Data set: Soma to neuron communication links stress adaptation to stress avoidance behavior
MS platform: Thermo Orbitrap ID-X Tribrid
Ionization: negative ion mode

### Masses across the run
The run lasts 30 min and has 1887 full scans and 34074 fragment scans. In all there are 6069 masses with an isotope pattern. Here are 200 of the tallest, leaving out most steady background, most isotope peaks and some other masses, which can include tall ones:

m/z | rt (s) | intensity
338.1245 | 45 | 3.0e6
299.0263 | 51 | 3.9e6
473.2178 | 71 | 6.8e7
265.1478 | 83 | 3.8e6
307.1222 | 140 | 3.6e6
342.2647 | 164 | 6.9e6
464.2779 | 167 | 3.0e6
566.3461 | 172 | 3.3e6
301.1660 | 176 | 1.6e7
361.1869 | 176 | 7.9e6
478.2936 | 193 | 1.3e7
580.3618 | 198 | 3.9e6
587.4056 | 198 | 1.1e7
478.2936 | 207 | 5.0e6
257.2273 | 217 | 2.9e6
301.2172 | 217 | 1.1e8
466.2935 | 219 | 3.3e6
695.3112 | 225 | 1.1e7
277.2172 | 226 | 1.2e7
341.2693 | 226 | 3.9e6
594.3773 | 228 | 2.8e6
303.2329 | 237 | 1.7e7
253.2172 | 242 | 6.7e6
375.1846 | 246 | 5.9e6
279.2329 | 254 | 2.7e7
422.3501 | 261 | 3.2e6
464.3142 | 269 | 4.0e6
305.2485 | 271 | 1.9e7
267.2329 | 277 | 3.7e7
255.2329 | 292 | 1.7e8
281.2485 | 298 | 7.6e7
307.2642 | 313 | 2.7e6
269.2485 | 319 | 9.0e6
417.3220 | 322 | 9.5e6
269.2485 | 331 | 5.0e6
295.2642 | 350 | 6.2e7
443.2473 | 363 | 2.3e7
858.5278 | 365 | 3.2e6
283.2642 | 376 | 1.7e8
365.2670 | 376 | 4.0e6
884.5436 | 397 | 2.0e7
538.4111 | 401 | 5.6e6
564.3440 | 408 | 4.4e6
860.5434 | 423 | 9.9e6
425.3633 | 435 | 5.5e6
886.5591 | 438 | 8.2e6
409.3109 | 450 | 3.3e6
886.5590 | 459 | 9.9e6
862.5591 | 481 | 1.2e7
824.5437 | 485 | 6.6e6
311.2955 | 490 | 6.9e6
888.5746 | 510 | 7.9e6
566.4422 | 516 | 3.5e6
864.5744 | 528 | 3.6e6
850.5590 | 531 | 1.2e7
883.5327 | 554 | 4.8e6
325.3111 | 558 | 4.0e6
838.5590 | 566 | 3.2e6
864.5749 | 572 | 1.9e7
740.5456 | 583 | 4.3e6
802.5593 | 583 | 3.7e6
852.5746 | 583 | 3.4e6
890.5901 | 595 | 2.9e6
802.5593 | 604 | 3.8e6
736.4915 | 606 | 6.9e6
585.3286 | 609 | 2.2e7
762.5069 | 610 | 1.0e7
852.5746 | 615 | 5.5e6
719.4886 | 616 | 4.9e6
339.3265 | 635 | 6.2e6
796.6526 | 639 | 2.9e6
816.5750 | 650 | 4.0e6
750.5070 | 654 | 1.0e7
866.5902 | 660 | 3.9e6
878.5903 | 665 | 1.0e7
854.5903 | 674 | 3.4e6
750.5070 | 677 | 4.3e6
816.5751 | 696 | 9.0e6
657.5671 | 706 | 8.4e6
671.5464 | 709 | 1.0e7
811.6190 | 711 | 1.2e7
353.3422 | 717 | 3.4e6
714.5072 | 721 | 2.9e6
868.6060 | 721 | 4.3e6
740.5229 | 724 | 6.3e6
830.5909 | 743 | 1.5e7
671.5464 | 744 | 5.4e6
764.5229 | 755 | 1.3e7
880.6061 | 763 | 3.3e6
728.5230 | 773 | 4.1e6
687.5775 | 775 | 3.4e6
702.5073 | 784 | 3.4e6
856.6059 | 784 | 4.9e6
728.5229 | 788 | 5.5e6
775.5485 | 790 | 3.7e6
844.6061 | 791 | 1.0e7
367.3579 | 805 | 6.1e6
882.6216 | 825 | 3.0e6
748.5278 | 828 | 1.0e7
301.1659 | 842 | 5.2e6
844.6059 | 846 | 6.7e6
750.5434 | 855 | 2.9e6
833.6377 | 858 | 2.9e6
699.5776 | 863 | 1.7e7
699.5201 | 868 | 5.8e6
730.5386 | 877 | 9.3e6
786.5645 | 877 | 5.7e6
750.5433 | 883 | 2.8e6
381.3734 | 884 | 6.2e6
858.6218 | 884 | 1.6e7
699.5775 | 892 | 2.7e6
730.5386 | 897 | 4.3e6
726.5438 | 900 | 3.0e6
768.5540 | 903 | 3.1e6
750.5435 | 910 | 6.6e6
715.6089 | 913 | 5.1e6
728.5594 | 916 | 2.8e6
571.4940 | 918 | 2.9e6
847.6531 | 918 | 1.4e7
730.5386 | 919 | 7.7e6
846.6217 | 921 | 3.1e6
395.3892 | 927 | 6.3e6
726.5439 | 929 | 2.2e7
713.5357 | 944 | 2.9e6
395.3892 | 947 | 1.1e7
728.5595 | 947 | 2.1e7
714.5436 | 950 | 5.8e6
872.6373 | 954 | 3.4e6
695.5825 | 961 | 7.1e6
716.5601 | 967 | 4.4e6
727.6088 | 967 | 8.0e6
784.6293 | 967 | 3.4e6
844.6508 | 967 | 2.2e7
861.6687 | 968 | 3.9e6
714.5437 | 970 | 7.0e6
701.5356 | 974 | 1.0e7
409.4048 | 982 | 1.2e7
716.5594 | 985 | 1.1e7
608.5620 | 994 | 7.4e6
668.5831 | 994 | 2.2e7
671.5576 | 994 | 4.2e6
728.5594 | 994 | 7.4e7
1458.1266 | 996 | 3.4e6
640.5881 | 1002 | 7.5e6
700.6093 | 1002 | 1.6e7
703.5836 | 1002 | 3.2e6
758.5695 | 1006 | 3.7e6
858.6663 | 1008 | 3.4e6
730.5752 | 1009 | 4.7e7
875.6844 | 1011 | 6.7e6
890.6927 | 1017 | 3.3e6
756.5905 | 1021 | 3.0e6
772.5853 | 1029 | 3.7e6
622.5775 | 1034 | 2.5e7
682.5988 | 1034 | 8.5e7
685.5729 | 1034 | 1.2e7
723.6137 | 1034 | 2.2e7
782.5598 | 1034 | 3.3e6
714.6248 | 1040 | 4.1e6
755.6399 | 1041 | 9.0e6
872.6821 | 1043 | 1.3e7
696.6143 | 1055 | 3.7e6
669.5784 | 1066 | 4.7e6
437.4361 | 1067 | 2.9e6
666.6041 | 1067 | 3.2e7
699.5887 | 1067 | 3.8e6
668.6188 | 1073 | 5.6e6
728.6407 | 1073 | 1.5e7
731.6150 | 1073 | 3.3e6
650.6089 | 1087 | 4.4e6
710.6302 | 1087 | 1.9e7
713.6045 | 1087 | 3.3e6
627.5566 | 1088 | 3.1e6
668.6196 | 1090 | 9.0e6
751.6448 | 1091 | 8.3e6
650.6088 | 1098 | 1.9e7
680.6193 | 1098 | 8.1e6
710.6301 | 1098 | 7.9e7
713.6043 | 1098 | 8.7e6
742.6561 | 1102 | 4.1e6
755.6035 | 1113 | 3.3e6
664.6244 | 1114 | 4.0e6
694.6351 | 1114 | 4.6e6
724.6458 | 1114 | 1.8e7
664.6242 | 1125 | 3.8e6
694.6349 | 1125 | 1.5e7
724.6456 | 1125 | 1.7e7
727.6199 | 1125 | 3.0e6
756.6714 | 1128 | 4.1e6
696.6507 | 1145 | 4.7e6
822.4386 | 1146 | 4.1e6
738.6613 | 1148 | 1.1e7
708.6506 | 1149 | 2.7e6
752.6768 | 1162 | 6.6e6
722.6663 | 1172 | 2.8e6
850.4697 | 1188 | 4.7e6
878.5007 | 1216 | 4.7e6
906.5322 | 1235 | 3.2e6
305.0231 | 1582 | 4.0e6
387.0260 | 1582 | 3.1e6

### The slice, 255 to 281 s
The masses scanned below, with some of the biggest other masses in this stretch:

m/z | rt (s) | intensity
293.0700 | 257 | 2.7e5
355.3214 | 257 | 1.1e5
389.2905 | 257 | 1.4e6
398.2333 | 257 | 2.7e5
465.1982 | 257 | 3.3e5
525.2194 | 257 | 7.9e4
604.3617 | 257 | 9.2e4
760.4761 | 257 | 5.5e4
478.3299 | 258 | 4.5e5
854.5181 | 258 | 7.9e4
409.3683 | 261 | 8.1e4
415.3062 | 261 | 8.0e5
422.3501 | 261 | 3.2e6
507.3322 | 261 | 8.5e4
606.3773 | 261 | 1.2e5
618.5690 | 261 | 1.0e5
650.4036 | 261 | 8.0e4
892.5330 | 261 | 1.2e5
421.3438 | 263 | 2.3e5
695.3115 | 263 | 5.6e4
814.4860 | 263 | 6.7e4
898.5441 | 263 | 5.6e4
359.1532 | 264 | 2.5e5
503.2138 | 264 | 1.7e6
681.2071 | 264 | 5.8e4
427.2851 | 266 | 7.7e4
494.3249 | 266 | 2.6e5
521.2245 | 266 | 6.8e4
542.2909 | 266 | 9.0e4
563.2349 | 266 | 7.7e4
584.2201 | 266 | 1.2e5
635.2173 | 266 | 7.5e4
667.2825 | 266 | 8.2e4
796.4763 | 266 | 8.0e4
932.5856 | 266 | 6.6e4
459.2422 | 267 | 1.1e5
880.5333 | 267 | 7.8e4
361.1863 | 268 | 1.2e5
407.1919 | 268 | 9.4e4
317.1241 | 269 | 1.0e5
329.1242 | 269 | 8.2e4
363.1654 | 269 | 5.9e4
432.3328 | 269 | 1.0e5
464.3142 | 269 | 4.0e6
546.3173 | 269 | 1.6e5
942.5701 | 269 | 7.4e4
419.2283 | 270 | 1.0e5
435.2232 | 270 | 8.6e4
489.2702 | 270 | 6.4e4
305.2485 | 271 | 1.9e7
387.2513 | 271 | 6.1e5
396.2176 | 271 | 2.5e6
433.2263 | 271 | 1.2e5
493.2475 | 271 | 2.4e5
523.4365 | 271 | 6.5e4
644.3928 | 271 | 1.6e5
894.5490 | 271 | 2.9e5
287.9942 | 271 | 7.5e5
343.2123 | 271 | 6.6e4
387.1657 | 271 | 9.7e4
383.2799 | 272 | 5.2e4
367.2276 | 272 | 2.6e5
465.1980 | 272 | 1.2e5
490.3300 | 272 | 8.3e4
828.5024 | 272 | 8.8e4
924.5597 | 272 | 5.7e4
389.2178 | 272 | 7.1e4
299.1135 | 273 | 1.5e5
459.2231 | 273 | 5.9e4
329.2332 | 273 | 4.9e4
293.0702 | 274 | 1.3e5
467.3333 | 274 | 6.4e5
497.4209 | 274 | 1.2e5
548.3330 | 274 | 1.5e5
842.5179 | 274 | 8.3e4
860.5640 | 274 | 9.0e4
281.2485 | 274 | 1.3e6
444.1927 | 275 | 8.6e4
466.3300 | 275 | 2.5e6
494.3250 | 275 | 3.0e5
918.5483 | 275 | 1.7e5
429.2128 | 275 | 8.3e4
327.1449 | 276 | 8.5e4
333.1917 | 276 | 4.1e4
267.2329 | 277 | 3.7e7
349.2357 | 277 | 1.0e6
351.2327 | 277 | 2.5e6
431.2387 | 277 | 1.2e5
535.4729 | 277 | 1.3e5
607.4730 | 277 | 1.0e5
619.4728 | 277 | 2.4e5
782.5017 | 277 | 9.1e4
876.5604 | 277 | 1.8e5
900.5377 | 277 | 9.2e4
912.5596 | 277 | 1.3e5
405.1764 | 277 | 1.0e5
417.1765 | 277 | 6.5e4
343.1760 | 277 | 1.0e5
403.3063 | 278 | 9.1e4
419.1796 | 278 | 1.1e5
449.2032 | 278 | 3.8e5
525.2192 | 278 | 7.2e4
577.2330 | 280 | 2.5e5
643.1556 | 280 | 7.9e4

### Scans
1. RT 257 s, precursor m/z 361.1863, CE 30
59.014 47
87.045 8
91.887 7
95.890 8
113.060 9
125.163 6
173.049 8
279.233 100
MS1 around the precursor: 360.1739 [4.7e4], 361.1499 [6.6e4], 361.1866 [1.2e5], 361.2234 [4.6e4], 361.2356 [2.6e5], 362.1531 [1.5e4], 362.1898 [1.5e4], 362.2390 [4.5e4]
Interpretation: Best ion formula, uncertain: C17H29O8-. Much of the strong signal is not assigned to this ion. The spectrum may be mixed.

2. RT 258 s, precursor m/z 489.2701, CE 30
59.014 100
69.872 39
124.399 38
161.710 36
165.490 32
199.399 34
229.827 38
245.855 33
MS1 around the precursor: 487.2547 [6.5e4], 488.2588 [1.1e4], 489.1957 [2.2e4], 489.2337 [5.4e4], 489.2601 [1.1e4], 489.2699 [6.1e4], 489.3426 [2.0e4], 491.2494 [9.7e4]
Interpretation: Best ion formula, uncertain: C24H41O10-. A better scan would help confirm this. Much of the strong signal is not assigned to this ion. The spectrum may be mixed.

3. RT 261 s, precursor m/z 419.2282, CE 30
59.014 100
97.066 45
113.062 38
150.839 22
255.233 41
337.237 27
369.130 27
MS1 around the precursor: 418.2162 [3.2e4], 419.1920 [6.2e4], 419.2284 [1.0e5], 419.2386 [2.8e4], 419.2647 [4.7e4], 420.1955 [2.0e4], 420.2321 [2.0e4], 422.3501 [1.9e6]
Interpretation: Composition C20H35O9-; not identified further. A better scan would help confirm this. (p = 0.95) The spectrum may be mixed.

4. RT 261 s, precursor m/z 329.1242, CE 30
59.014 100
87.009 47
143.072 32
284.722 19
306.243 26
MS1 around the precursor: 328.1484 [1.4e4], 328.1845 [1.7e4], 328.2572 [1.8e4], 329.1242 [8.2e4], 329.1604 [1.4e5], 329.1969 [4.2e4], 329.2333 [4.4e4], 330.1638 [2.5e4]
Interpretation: Peaks explained: 143.072 C7H11O3-, 87.009 C3H3O3-, 59.014 C2H3O2-. Best ion formula, uncertain: C15H21O8-. (p = 0.88) The spectrum may be mixed.

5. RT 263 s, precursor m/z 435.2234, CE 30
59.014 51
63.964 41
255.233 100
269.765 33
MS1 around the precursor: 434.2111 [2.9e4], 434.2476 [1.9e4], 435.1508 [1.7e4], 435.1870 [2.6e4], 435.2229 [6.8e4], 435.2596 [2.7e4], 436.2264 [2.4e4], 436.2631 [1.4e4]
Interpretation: Best ion formula, uncertain: C20H35O10-. This ion alone may not settle the call. (p = 0.64) The spectrum may be mixed.

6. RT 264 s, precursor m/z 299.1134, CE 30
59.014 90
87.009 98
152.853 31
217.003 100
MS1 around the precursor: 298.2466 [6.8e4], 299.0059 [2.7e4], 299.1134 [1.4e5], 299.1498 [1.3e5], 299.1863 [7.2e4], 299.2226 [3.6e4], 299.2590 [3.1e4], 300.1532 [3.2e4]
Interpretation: Fragment formulas: 87.009 C3H3O3-, 59.014 C2H3O2-. Best ion formula, uncertain: C14H19O7-. (p = 0.61) The spectrum may be mixed.

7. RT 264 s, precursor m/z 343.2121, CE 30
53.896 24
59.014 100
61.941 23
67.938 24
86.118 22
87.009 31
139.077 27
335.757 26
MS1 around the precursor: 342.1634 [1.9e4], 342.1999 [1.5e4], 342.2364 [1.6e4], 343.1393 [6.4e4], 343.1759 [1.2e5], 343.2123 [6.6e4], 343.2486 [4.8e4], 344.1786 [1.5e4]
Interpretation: Assigned ions: 87.009 C3H3O3-, 59.014 C2H3O2-. Best ion formula, uncertain: C18H31O6-. The spectrum may be mixed.

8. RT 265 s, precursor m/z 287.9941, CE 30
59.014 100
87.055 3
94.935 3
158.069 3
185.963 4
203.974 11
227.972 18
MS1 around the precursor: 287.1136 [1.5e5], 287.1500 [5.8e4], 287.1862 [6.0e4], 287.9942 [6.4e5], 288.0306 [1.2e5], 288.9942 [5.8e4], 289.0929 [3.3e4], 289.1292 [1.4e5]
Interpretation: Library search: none. Tentative formulas, best first: C8H8N3O5P2- 0.40. Mass differences fit C2H4O2 to 227.972.

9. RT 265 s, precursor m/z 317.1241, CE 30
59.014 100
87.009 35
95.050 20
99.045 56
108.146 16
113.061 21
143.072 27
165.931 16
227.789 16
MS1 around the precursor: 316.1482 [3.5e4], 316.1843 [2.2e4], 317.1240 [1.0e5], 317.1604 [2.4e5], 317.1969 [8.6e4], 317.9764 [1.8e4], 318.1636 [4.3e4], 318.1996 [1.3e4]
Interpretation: Assigned product ions: 143.072 C7H11O3-, 99.045 C5H7O2-, 87.009 C3H3O3-, 59.014 C2H3O2-. Composition C14H21O8-; not identified further. (p = 0.94)

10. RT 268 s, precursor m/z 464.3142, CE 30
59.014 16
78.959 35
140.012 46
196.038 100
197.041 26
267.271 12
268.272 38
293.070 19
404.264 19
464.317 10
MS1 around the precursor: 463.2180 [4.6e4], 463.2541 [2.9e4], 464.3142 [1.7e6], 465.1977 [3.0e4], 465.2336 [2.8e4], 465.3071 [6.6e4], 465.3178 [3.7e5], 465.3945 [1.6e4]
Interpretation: Assigned product ions: 196.038 C5H11NO5P-, 140.012 C2H7NO4P-, 78.959 O3P-, 59.014 C2H3O2-. C23H47NO6P-; most likely C23H48NO6P as [M-H]-. No structure assigned. (p = 0.97) Class: Glycerophospholipids.

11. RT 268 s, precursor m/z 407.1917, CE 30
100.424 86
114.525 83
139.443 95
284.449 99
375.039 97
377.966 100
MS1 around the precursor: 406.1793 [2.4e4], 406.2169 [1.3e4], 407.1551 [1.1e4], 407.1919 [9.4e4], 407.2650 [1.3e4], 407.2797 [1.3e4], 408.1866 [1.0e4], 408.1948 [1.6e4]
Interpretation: Best ion formula, uncertain: C18H31O10-. A better scan would help confirm this. Much of the strong signal is not assigned to this ion.

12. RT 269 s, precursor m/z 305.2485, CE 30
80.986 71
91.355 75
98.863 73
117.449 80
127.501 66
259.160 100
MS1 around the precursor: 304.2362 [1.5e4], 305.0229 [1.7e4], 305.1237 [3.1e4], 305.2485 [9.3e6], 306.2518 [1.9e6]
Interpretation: Composition C20H33O2-; not identified further. A better scan would help confirm this. Much of the strong signal is not assigned to this ion.

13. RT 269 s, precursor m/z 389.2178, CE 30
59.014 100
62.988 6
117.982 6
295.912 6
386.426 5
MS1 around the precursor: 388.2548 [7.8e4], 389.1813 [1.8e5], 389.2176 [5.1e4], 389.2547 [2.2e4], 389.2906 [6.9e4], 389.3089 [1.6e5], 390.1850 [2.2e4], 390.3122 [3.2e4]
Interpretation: Best ion formula, uncertain: C19H33O8-. (p = 0.84) The spectrum may be mixed.

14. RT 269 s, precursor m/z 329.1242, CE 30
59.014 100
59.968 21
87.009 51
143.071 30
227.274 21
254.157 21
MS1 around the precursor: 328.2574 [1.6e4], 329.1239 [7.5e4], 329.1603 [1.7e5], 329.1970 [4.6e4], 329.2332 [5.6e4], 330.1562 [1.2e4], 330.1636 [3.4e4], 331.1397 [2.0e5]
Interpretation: Composition C15H21O8-; not identified further. A better scan would help confirm this. (p = 0.92) The spectrum may be mixed.

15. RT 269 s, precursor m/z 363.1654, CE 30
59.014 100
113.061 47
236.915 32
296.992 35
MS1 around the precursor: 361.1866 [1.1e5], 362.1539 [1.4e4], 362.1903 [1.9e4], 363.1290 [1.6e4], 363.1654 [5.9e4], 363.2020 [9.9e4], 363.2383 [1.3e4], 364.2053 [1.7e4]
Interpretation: Peaks explained: 113.061 C6H9O2-, 59.014 C2H3O2-. Best ion formula, uncertain: C16H27O9-. (p = 0.89) The spectrum may be mixed.

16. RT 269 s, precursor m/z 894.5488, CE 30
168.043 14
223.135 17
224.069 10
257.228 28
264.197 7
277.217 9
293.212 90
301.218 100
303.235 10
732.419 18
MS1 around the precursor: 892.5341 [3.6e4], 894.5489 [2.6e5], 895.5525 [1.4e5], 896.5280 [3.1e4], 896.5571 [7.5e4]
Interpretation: Assigned product ions: 301.218 C20H29O2-, 293.212 C18H29O3-. [M+CH3COO]- of C46H78NO10P; a weak lead is CCCCCC=CCC=CCC=CC=CC(O)CCCC(=O)OC(COC(=O)CCCCCCCCc1oc(CCC)c(C)c1C)COP(=O)([O-])OCC[N+](C)(C)C or something close to it. (p = 0.52) Class: Glycerophospholipids.

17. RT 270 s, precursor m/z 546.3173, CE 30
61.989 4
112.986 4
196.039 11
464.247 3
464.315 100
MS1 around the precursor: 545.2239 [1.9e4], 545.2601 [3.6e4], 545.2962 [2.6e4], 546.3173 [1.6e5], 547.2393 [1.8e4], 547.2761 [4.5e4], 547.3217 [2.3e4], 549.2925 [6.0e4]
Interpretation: Appears at about the same time as scan 10, and together they fit one molecule, C23H48NO6P, as [M-H]- there and [M-H+CH3COONa]- here. The ion is then C25H50NNaO8P-.

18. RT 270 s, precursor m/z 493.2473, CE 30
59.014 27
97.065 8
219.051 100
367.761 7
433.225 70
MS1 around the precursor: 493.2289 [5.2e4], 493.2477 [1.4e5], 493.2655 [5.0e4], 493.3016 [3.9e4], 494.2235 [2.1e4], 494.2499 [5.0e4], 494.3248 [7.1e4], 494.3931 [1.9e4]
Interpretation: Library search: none. No formula scored well. The spectrum may be mixed.

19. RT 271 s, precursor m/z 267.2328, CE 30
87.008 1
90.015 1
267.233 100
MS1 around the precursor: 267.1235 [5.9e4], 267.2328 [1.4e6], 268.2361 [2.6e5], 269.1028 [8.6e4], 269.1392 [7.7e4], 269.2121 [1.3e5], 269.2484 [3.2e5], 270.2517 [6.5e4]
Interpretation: Best ion formula, uncertain: C17H31O2-. This ion alone may not settle the call.

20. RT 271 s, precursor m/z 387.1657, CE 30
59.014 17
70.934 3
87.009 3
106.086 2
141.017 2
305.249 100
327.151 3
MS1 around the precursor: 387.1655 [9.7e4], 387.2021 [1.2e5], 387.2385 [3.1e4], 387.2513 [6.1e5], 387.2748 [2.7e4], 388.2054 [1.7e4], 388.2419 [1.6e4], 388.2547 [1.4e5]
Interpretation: Best ion formula, uncertain: C18H27O9-. A better scan would help confirm this. Much of the strong signal is not assigned to this ion. The spectrum may be mixed.

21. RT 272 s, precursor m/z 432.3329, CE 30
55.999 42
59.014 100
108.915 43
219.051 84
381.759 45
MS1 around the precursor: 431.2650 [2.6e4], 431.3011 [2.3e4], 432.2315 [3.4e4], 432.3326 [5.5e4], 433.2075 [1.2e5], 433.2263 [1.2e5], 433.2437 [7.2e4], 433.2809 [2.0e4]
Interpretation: Best ion formula, uncertain: C23H46NO6-. A better scan would help confirm this. Much of the strong signal is not assigned to this ion.

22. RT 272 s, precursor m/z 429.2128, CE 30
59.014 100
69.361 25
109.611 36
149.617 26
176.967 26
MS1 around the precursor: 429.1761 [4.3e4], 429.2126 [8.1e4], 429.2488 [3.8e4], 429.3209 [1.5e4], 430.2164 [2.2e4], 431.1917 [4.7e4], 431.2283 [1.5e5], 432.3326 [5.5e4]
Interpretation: Composition C21H33O9-; not identified further. A better scan would help confirm this. (p = 0.97) The spectrum may be mixed.

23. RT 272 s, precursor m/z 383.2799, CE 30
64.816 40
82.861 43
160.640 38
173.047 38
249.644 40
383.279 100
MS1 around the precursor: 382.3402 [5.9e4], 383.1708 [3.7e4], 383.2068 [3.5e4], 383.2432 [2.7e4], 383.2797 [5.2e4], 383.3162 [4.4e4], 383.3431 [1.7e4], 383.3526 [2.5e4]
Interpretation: Best ion formula, uncertain: C22H39O5-. A better scan would help confirm this. The spectrum may be mixed.

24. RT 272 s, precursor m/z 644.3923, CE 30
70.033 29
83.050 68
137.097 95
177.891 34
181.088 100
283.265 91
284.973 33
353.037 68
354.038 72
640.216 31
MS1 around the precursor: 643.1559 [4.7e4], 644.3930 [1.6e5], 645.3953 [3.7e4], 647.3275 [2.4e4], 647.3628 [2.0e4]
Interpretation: Fragments: 283.265 C18H35O2-, 181.088 C10H13O3-, 137.097 C9H13O-, 83.050 C5H7O-. Tentatively the lipid PE 28:3;O (C33H60NO9P, [M-H]-). (p = 0.75)

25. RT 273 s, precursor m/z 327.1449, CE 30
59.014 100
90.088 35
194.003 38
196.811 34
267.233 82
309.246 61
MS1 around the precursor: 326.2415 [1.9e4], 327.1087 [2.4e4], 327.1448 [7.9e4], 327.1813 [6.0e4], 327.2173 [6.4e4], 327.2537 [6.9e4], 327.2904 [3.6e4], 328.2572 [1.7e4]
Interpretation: Best ion formula, uncertain: C16H23O7-. A better scan would help confirm this. The spectrum may be mixed.

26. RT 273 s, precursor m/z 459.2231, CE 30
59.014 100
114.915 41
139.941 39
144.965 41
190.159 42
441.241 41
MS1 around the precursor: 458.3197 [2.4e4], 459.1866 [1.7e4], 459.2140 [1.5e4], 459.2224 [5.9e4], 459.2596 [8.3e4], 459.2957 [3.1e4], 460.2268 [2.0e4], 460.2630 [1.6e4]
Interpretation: Best ion formula, uncertain: C22H35O10-. This ion alone may not settle the call. Much of the strong signal is not assigned to this ion. The spectrum may be mixed.

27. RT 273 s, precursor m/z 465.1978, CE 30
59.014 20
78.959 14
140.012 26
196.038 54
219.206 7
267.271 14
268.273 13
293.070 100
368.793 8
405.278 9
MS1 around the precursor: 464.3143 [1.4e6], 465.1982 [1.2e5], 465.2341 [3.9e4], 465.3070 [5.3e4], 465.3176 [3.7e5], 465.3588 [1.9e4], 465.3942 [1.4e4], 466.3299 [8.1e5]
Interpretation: Best ion formula, uncertain: C20H33O12-. This ion alone may not settle the call. The spectrum may be mixed.

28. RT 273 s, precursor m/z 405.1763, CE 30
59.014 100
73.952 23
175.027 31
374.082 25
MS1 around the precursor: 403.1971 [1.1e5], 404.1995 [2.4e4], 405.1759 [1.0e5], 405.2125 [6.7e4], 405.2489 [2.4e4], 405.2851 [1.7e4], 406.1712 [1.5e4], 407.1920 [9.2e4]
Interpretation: Best ion formula, uncertain: C18H29O10-. (p = 0.83) The spectrum may be mixed.

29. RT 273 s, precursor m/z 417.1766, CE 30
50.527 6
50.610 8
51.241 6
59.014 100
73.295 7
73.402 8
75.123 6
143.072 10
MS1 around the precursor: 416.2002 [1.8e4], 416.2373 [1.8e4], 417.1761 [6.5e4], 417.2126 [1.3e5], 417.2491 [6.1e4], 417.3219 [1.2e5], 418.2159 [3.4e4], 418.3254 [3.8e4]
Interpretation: Assigned ions: 143.072 C7H11O3-, 59.014 C2H3O2-. Best ion formula, uncertain: C19H29O10-. (p = 0.56) The spectrum may be mixed.

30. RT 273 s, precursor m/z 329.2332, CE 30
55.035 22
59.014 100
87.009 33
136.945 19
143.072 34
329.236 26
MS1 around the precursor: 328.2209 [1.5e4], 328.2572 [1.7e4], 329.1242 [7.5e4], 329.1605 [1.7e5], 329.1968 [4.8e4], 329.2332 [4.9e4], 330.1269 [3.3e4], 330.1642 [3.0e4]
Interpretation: Assigned product ions: 143.072 C7H11O3-, 87.009 C3H3O3-, 59.014 C2H3O2-. Best ion formula, uncertain: C18H33O5-. (p = 0.72) The spectrum may be mixed.

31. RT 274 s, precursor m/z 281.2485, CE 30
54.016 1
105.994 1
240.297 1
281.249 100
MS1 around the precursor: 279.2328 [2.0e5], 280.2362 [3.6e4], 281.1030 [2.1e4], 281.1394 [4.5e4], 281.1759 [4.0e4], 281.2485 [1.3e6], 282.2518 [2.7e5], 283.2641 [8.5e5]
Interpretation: Best ion formula, uncertain: C18H33O2-. This ion alone may not settle the call.

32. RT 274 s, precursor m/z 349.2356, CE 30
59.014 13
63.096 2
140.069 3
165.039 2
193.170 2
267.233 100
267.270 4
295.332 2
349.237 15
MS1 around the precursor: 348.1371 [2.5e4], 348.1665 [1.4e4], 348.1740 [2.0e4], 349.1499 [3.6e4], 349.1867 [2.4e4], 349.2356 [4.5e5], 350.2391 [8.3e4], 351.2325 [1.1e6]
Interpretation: Elutes with scan 19, and the two masses fit one molecule, C17H32O2, as [M-H]- there and [M-H+CH3COONa]- here. That would make the ion C19H34NaO4-.

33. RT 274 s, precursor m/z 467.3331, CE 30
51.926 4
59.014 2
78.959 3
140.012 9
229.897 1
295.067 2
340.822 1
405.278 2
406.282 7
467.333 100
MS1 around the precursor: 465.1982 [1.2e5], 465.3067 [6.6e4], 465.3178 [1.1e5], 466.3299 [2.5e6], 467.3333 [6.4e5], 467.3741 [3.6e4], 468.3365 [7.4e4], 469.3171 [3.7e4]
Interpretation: Best ion formula, uncertain: C23H49NO6P-. What was isolated is the M+1 isotope of that ion. (p = 0.69)

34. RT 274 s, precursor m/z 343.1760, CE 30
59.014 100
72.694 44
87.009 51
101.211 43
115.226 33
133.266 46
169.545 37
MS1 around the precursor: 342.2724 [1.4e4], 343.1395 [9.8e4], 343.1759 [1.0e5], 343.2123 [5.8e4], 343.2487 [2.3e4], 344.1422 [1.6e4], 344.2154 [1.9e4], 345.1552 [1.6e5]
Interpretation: Peaks explained: 87.009 C3H3O3-, 59.014 C2H3O2-. Composition C17H27O7-; not identified further. Much of the strong signal is not assigned to this ion. The spectrum may be mixed.

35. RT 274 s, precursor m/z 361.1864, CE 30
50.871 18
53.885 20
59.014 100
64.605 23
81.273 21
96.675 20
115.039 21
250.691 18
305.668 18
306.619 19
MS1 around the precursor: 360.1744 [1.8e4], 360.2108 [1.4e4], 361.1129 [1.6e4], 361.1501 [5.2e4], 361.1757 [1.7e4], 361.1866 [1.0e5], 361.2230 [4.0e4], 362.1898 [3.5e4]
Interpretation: Fragments: 115.039 C5H7O3-, 59.014 C2H3O2-. Best ion formula, uncertain: C17H29O8-. Much of the strong signal is not assigned to this ion. The spectrum may be mixed.

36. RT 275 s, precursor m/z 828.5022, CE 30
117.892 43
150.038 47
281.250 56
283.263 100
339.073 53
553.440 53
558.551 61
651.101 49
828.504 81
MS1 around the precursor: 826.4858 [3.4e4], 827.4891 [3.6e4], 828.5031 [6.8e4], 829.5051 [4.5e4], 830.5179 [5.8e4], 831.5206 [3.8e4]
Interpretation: Tentatively the lipid PS 35:4 (C41H72NO10P, [M+CH3COO]-).

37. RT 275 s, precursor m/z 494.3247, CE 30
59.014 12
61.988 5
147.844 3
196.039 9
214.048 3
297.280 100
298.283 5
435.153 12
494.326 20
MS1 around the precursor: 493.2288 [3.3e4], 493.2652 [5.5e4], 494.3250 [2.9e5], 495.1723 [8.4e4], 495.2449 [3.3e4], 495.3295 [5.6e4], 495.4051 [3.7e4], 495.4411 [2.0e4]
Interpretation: Fragments: 297.280 C19H37O2-, 196.039 C5H11NO5P-, 59.014 C2H3O2-. [M-H]- of LPE 19:0, C24H50NO7P (rule-based lipid annotation). Branching and the place of the chain on the backbone are not determined.

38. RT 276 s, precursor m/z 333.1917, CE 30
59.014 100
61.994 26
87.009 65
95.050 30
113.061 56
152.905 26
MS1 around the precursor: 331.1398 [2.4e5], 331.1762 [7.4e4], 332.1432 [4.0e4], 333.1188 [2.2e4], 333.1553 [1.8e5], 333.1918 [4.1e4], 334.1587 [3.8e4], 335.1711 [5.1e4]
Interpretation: Composition C16H29O7-; not identified further. A better scan would help confirm this. (p = 0.90) The spectrum may be mixed.

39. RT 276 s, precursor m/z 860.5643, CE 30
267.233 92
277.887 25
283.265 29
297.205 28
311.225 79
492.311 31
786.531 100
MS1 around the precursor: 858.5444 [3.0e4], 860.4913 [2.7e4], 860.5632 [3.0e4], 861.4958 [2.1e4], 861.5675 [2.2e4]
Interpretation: Fragments: 786.531 C42H77NO10P-, 492.311 C24H47NO7P-, 283.265 C18H35O2-, 267.233 C17H31O2-. Best ion formula, uncertain: C45H83NO12P-.

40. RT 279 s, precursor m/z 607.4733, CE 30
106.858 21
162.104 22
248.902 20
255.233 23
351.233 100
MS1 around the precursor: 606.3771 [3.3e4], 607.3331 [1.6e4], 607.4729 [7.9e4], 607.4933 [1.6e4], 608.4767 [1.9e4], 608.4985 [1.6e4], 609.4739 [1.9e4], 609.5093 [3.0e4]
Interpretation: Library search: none. Tentative formulas, best first: C40H63O4- 0.43.

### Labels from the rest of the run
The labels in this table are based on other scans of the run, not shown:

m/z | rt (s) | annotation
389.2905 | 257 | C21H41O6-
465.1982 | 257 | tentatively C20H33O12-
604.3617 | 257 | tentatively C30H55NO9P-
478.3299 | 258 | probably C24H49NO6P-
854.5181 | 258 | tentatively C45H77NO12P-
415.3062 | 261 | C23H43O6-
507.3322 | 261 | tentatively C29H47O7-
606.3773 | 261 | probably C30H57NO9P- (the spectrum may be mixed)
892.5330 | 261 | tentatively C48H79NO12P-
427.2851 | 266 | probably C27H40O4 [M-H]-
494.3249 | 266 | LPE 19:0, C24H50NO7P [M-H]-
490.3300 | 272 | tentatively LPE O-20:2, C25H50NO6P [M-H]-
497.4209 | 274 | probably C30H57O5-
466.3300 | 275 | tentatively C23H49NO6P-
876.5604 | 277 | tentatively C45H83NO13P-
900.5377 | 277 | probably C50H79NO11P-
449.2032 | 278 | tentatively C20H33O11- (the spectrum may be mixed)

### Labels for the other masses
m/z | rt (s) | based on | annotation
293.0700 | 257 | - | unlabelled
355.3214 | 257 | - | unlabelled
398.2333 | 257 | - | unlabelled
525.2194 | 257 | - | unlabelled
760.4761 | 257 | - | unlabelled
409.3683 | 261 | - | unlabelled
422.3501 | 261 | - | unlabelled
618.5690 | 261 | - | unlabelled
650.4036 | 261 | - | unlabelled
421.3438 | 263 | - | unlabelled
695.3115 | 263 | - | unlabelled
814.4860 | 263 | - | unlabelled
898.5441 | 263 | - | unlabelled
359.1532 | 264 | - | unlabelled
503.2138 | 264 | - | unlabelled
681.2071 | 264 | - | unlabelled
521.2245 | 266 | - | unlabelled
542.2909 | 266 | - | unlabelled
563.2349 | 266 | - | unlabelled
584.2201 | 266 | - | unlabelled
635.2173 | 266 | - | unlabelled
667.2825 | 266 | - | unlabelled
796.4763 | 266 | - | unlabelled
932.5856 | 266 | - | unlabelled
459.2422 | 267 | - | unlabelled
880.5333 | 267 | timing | probably [M+HCOO]- of the molecule that gives 894.5490 (C46H78NO10P)
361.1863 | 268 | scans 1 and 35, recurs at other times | tentatively C17H29O8- (the spectrum may be mixed) (perhaps background, or a peak's tail)
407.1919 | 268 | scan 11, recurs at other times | tentatively C18H31O10- (the spectrum may be mixed) (perhaps background, or a peak's tail)
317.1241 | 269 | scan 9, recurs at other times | C14H21O8- (perhaps background, or a peak's tail)
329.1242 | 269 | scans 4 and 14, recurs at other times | tentatively C15H21O8- (the spectrum may be mixed) (perhaps background, or a peak's tail)
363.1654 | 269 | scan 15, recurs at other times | tentatively C16H27O9- (the spectrum may be mixed) (perhaps background, or a peak's tail)
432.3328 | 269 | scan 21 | tentatively C23H46NO6- (the spectrum may be mixed)
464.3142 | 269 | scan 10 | probably C23H48NO6P [M-H]-
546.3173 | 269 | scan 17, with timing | probably [M-H+CH3COONa]- of the molecule that gives 464.3142 (C23H48NO6P)
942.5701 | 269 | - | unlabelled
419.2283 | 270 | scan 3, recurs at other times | probably C20H35O9- (the spectrum may be mixed) (perhaps background, or a peak's tail)
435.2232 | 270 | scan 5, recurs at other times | tentatively C20H35O10- (the spectrum may be mixed) (perhaps background, or a peak's tail)
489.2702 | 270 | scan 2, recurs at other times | tentatively C24H41O10- (the spectrum may be mixed) (perhaps background, or a peak's tail)
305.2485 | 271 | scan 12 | probably C20H33O2- (the spectrum may be mixed)
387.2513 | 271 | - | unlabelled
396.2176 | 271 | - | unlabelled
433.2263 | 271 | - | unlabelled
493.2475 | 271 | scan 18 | unlabelled
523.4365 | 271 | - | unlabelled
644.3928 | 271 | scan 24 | tentatively PE 28:3;O, C33H60NO9P [M-H]-
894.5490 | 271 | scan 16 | tentatively CCCCCC=CCC=CCC=CC=CC(O)CCCC(=O)OC(COC(=O)CCCCCCCCc1oc(CCC)c(C)c1C)COP(=O)([O-])OCC[N+](C)(C)C or an isomer, C46H78NO10P [M+CH3COO]-
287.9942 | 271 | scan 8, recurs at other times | unlabelled (perhaps background, or a peak's tail)
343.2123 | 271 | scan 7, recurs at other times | tentatively C18H31O6- (the spectrum may be mixed) (perhaps background, or a peak's tail)
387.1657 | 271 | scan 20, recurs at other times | tentatively C18H27O9- (the spectrum may be mixed) (perhaps background, or a peak's tail)
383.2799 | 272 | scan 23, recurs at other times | tentatively C22H39O5- (the spectrum may be mixed) (perhaps background, or a peak's tail)
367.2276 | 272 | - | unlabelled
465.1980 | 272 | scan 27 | tentatively C20H33O12- (the spectrum may be mixed)
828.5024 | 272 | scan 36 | tentatively PS 35:4, C41H72NO10P [M+CH3COO]-
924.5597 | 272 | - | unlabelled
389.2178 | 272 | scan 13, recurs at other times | tentatively C19H33O8- (the spectrum may be mixed) (perhaps background, or a peak's tail)
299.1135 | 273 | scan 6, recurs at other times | tentatively C14H19O7- (the spectrum may be mixed) (perhaps background, or a peak's tail)
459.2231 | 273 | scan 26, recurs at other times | tentatively C22H35O10- (the spectrum may be mixed) (perhaps background, or a peak's tail)
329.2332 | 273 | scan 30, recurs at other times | tentatively C18H33O5- (the spectrum may be mixed) (perhaps background, or a peak's tail)
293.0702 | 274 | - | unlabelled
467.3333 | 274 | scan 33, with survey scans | probably an isotope peak of 466.3300
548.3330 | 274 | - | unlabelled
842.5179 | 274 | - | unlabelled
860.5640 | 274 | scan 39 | tentatively C45H83NO12P-
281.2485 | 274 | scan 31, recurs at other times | tentatively C18H33O2- (perhaps background, or a peak's tail)
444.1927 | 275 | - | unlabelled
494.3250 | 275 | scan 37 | LPE 19:0, C24H50NO7P [M-H]-
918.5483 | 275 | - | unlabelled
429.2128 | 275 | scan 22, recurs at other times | probably C21H33O9- (the spectrum may be mixed) (perhaps background, or a peak's tail)
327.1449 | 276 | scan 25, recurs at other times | tentatively C16H23O7- (the spectrum may be mixed) (perhaps background, or a peak's tail)
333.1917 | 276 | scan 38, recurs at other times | probably C16H29O7- (the spectrum may be mixed) (perhaps background, or a peak's tail)
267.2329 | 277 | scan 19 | tentatively C17H31O2-, which with 349.2357 and 535.4729 fits [M-H]- of C17H32O2
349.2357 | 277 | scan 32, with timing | probably [M-H+CH3COONa]- of the molecule that gives 267.2329 (tentatively C17H32O2)
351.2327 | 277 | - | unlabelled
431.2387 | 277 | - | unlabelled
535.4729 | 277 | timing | probably [2M-H]- of the molecule that gives 267.2329 (tentatively C17H32O2)
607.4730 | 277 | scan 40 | unlabelled
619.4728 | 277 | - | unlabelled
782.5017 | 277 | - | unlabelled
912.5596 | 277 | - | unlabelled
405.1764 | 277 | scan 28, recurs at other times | tentatively C18H29O10- (the spectrum may be mixed) (perhaps background, or a peak's tail)
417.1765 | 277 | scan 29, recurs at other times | tentatively C19H29O10- (the spectrum may be mixed) (perhaps background, or a peak's tail)
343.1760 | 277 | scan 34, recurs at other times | probably C17H27O7- (the spectrum may be mixed) (perhaps background, or a peak's tail)
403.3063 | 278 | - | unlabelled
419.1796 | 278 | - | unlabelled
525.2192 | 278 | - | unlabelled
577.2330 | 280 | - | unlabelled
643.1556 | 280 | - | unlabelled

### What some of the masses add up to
- At 269 s, 2 masses probably come from one molecule, C23H48NO6P: 464.3142 [M-H]- and 546.3173 [M-H+CH3COONa]-.
- At 271 s, 2 masses probably come from one molecule, tentatively CCCCCC=CCC=CCC=CC=CC(O)CCCC(=O)OC(COC(=O)CCCCCCCCc1oc(CCC)c(C)c1C)COP(=O)([O-])OCC[N+](C)(C)C or an isomer (C46H78NO10P): 894.5490 [M+CH3COO]- and 880.5333 [M+HCOO]-.
- At 277 s, 3 masses probably come from one molecule, C17H32O2: 267.2329 [M-H]-, 349.2357 [M-H+CH3COONa]- and 535.4729 [2M-H]-.